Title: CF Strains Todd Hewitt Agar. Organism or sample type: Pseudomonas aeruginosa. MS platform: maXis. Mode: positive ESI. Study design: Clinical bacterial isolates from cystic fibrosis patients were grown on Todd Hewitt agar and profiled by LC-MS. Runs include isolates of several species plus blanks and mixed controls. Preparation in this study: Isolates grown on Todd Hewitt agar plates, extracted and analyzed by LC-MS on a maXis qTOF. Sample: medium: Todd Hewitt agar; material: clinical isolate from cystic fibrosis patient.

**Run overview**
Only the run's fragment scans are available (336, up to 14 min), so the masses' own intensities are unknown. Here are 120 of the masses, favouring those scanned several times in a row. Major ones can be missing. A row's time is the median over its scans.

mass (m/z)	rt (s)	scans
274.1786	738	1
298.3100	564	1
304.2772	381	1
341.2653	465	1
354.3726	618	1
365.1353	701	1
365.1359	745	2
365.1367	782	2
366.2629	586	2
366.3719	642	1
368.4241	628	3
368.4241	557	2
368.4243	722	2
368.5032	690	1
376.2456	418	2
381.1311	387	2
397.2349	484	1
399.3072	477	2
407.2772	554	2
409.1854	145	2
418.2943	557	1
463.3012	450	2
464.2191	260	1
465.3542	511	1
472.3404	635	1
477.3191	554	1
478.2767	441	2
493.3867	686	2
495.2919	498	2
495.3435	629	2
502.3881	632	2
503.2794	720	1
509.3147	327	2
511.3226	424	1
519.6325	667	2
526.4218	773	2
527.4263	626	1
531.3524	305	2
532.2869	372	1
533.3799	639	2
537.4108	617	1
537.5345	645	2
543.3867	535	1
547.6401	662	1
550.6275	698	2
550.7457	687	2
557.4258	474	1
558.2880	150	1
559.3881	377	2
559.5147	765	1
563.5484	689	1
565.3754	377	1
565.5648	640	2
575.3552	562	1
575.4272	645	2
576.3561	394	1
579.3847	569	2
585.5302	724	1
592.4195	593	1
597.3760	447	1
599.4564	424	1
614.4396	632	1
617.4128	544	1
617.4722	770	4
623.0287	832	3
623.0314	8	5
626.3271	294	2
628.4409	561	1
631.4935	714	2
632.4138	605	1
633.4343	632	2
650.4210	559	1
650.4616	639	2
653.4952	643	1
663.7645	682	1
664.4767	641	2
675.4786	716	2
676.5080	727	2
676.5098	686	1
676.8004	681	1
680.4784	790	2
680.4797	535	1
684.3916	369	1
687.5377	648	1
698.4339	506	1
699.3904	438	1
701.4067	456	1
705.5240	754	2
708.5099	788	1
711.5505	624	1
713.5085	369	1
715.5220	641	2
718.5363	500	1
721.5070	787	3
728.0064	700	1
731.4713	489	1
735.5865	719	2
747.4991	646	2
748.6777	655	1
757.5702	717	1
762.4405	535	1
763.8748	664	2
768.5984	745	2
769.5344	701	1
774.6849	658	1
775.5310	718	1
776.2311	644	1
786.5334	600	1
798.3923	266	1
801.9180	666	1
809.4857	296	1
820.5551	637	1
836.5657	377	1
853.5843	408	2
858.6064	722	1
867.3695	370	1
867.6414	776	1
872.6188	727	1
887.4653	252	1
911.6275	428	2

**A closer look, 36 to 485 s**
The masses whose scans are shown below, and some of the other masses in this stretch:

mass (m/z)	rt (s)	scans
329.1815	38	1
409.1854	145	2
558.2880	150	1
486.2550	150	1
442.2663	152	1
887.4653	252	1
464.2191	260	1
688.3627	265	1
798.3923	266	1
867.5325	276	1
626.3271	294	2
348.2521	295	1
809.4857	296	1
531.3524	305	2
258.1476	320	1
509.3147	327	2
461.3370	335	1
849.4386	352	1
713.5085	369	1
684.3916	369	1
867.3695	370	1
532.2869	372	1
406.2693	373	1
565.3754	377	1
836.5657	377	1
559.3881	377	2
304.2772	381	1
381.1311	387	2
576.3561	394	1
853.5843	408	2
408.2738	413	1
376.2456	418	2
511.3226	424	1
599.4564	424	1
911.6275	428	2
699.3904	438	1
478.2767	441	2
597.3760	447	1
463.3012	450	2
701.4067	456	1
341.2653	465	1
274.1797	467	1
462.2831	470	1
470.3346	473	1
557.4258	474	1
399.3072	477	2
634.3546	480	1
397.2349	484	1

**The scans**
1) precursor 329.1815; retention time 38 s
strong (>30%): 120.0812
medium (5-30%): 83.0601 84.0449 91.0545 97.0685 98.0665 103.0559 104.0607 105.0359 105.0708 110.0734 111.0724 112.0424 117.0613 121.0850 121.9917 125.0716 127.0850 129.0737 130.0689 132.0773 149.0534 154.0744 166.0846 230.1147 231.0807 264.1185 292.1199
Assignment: Ion formula probably C14H25N4O5+. This spectrum alone may not be enough to confirm it.
Peaks: 132.0773 C4H10N3O2+; 127.0850 C6H11N2O+; 125.0716 C6H9N2O+; 120.0812 C8H10N+; 105.0708 C8H9+; 91.0545 C7H7+; 84.0449 C4H6NO+; 83.0601 C4H7N2+
Chance of each structure for C14H24N4O5 [M+H]+: Asn-Val-Pro, CC(C)C(NC(=O)C(N)CC(N)=O)C(=O)N1CCCC1C(=O)O (0.25); something else (0.75)

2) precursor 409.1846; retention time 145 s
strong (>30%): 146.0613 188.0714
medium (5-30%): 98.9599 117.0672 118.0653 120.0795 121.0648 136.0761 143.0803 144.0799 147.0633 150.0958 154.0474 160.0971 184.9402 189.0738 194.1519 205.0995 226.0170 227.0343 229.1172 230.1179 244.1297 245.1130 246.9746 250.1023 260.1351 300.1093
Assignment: Ion C22H25N4O4+, likely [M+H]+ of C22H24N4O4; structure open. This scan alone may not settle the call.
Peaks: 244.1297 C10H18N3O4+; 230.1179 C14H16NO2+; 229.1172 C10H17N2O4+; 227.0343 C13H7O4+; 205.0995 C16H13+; 188.0714 C11H10NO2+; 160.0971 C7H14NO3+; 144.0799 C10H10N+; 143.0803 C6H11N2O2+; 136.0761 C8H10NO+; 121.0648 C8H9O+; 120.0795 C8H10N+; 118.0653 C8H8N+

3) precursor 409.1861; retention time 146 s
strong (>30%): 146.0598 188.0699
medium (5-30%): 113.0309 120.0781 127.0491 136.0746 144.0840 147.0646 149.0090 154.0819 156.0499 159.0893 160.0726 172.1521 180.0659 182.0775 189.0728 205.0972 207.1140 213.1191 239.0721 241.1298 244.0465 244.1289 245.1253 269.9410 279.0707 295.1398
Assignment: Ion C22H25N4O4+, likely [M+H]+ of C22H24N4O4; structure open.
Peaks: 295.1398 C13H19N4O4+; 245.1253 C9H17N4O4+; 244.1289 C10H18N3O4+; 241.1298 C10H17N4O3+; 205.0972 C11H13N2O2+; 188.0699 C11H10NO2+; 180.0659 C9H10NO3+; 154.0819 C3H12N3O4+; 147.0646 C6H11O4+; 146.0598 C9H8NO+; 136.0746 C8H10NO+; 127.0491 C5H7N2O2+

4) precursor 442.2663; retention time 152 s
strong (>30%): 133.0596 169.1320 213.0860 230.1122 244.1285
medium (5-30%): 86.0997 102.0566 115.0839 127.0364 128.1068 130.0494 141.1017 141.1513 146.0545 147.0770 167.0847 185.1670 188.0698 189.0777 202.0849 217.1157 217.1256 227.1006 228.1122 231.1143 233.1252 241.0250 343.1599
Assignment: Ion formula probably C20H36N5O6+. This spectrum alone may not be enough to confirm it.
Peaks: 343.1599 C14H23N4O6+; 244.1285 C10H18N3O4+; 230.1122 C9H16N3O4+; 228.1122 C13H14N3O+; 213.0860 C9H13N2O4+; 202.0849 C12H12NO2+; 188.0698 C11H10NO2+; 169.1320 C9H17N2O+; 167.0847 C13H11+; 147.0770 C5H11N2O3+; 146.0545 C4H8N3O3+; 141.1017 C7H13N2O+; 133.0596 C4H9N2O3+; 130.0494 C5H8NO3+; 128.1068 C7H14NO+

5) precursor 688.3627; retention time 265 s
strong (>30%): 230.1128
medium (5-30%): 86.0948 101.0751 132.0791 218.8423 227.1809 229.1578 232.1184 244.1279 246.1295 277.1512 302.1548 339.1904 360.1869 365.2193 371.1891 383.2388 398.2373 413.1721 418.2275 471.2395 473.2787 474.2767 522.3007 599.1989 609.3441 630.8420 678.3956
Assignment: Small ions: 86.0948 C5H12N+. No formula scored well. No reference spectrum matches.

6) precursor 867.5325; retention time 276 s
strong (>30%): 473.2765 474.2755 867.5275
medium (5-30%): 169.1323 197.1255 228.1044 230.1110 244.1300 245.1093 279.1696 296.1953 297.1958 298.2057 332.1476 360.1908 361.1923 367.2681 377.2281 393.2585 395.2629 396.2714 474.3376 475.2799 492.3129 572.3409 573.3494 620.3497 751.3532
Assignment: Ion C45H71N8O9+, likely [M+H]+ of C45H70N8O9; structure open.
Peaks: 867.5275 C45H71N8O9+ (precursor); 297.1958 C19H25N2O+; 296.1953 C15H26N3O3+; 279.1696 C15H23N2O3+; 169.1323 C9H17N2O+

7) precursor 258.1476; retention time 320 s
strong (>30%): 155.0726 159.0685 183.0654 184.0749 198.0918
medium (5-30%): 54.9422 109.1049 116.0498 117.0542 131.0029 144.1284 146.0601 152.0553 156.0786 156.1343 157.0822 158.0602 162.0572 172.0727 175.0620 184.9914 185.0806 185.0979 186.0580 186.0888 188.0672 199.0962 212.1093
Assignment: Small ions: 116.0498 C8H6N+. No formula scored well. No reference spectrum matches.

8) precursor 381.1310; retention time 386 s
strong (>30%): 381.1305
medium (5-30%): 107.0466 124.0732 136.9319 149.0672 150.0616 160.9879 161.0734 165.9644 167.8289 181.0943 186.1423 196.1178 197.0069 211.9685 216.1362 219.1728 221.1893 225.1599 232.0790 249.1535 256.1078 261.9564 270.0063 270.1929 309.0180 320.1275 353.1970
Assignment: Ion formula probably C20H22NaO6+. This scan alone may not settle the call.

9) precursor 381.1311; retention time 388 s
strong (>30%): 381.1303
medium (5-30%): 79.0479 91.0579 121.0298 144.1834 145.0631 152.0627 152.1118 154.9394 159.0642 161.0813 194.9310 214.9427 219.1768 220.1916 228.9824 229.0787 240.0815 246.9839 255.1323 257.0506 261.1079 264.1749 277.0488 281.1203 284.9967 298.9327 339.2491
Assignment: Ion formula probably C20H22NaO6+.

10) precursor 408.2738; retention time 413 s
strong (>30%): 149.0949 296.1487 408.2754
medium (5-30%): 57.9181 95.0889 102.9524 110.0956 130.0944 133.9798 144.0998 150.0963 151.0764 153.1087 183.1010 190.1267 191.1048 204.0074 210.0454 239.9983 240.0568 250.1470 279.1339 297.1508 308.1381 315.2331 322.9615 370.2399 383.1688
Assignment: Ion C23H38NO5+, likely [M+H]+ of C23H37NO5; structure open.

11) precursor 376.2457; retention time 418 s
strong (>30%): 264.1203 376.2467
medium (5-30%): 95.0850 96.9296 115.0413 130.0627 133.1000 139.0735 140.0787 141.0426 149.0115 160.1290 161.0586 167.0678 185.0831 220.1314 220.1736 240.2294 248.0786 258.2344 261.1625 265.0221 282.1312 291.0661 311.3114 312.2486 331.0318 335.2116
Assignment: Small ions: 95.0850 C7H11+. Ranked ion formulas (unconfirmed): C22H34NO4+ 0.08. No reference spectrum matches.

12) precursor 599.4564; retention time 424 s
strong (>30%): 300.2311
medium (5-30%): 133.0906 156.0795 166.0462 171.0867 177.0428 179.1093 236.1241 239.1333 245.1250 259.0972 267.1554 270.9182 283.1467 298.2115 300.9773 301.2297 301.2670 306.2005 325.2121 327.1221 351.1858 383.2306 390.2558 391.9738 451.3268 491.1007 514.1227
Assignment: Ion formula probably C40H59N2O2+. Another ion of the same compound would help confirm this.
Peaks: 451.3268 C29H43N2O2+; 300.2311 C20H30NO+; 283.1467 C22H19+; 156.0795 C11H10N+

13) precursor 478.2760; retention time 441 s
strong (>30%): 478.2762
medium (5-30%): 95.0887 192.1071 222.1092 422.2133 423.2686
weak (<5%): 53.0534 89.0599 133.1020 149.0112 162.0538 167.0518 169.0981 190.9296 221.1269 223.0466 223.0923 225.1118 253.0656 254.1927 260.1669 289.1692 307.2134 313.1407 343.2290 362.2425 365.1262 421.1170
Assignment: Mass differences fit C4H8 to 422.2133. Small ions: 133.1020 C10H13+, 89.0599 C4H9O2+. Possible markers: 89.0599 (polyethylene glycol unit). No formula scored well. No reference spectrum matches.

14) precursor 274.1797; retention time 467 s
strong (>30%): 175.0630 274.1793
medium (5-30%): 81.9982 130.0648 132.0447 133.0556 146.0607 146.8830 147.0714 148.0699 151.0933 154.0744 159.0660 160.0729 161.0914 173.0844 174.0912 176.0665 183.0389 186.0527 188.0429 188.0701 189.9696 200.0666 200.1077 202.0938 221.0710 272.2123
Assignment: Ion C17H24NO2+, likely [M+H]+ of C17H23NO2; structure open.

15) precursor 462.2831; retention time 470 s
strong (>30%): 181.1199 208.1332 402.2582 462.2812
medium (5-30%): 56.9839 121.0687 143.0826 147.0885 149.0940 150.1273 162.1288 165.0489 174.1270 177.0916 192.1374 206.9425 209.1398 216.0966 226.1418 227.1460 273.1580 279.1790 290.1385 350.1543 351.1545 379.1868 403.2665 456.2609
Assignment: Mass differences fit C2H4O2 to 402.2582. Small ions: 174.1270 C12H16N+, 150.1273 C10H16N+. No formula scored well. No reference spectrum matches.

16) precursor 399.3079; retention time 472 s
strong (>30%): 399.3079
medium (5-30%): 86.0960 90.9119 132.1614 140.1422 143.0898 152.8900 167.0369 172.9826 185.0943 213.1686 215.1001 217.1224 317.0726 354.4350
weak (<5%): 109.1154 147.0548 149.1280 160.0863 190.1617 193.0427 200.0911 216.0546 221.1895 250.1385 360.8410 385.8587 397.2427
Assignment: Small ions: 140.1422 C9H18N+, 86.0960 C5H12N+. Possible markers: 86.0960 (leucine or isoleucine immonium). No formula scored well. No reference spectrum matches.

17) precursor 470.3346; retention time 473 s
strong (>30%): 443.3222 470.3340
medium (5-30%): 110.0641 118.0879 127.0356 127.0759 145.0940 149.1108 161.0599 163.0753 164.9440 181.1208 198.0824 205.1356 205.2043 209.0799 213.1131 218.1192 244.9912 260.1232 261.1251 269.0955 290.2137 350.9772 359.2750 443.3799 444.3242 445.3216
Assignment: Mass differences fit HCN to 443.3222. Small ions: 127.0759 C7H11O2+. No formula scored well. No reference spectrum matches.

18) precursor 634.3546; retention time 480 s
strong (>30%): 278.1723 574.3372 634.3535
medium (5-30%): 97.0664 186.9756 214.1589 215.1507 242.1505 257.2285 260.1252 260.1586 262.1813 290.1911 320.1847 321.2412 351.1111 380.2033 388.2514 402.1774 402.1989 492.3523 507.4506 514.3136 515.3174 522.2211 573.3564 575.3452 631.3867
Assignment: Ion formula probably C30H48N7O8+. This spectrum alone may not be enough to confirm it.
Peaks: 634.3535 C30H48N7O8+ (precursor); 574.3372 C28H44N7O6+; 402.1774 C19H24N5O5+; 262.1813 C16H24NO2+; 260.1586 C11H22N3O4+; 214.1589 C15H20N+

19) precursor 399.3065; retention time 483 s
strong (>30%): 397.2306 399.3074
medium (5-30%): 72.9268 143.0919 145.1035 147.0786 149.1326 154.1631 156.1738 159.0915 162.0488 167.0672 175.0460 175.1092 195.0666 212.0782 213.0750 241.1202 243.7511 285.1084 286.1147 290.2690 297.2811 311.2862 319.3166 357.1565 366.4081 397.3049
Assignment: Small ions: 156.1738 C10H22N+, 149.1326 C11H17+. No formula scored well. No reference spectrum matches.

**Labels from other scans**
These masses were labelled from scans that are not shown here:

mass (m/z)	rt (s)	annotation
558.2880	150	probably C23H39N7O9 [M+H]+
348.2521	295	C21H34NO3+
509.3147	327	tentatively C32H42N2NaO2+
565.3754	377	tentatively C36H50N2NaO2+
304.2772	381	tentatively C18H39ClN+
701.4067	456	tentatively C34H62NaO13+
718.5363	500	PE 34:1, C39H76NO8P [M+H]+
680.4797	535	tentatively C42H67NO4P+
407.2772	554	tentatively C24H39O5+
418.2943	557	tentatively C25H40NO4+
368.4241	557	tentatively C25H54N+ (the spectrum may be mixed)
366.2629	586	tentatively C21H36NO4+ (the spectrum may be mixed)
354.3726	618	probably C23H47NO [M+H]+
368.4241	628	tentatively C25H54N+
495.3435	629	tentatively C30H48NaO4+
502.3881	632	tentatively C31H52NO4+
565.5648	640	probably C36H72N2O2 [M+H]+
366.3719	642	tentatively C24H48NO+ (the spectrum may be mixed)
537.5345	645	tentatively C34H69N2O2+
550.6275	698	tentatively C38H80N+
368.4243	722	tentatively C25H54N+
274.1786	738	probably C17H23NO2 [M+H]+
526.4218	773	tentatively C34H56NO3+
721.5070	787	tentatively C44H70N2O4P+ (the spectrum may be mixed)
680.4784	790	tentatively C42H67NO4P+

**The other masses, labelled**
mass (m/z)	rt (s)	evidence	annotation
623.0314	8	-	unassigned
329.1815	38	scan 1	tentatively C14H25N4O5+
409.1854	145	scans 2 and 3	probably C22H24N4O4 [M+H]+
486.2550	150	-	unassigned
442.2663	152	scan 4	tentatively C20H36N5O6+
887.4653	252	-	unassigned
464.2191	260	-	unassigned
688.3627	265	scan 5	unassigned
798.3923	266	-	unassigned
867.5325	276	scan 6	probably C45H70N8O9 [M+H]+
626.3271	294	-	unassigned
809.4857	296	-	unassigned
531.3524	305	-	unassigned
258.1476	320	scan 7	unassigned
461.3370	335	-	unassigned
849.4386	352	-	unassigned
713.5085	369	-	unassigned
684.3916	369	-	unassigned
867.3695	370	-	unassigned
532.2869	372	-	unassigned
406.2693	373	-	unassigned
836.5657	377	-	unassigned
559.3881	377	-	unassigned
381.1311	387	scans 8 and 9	tentatively C20H22NaO6+
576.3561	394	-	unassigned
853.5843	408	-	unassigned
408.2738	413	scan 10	probably C23H37NO5 [M+H]+
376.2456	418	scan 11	unassigned
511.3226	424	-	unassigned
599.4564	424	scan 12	tentatively C40H59N2O2+
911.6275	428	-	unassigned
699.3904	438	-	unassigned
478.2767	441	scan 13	unassigned
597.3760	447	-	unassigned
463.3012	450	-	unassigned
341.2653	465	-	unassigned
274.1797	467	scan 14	probably C17H23NO2 [M+H]+
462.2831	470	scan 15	unassigned
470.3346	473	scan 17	unassigned
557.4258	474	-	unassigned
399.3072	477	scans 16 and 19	unassigned
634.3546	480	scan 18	tentatively C30H48N7O8+
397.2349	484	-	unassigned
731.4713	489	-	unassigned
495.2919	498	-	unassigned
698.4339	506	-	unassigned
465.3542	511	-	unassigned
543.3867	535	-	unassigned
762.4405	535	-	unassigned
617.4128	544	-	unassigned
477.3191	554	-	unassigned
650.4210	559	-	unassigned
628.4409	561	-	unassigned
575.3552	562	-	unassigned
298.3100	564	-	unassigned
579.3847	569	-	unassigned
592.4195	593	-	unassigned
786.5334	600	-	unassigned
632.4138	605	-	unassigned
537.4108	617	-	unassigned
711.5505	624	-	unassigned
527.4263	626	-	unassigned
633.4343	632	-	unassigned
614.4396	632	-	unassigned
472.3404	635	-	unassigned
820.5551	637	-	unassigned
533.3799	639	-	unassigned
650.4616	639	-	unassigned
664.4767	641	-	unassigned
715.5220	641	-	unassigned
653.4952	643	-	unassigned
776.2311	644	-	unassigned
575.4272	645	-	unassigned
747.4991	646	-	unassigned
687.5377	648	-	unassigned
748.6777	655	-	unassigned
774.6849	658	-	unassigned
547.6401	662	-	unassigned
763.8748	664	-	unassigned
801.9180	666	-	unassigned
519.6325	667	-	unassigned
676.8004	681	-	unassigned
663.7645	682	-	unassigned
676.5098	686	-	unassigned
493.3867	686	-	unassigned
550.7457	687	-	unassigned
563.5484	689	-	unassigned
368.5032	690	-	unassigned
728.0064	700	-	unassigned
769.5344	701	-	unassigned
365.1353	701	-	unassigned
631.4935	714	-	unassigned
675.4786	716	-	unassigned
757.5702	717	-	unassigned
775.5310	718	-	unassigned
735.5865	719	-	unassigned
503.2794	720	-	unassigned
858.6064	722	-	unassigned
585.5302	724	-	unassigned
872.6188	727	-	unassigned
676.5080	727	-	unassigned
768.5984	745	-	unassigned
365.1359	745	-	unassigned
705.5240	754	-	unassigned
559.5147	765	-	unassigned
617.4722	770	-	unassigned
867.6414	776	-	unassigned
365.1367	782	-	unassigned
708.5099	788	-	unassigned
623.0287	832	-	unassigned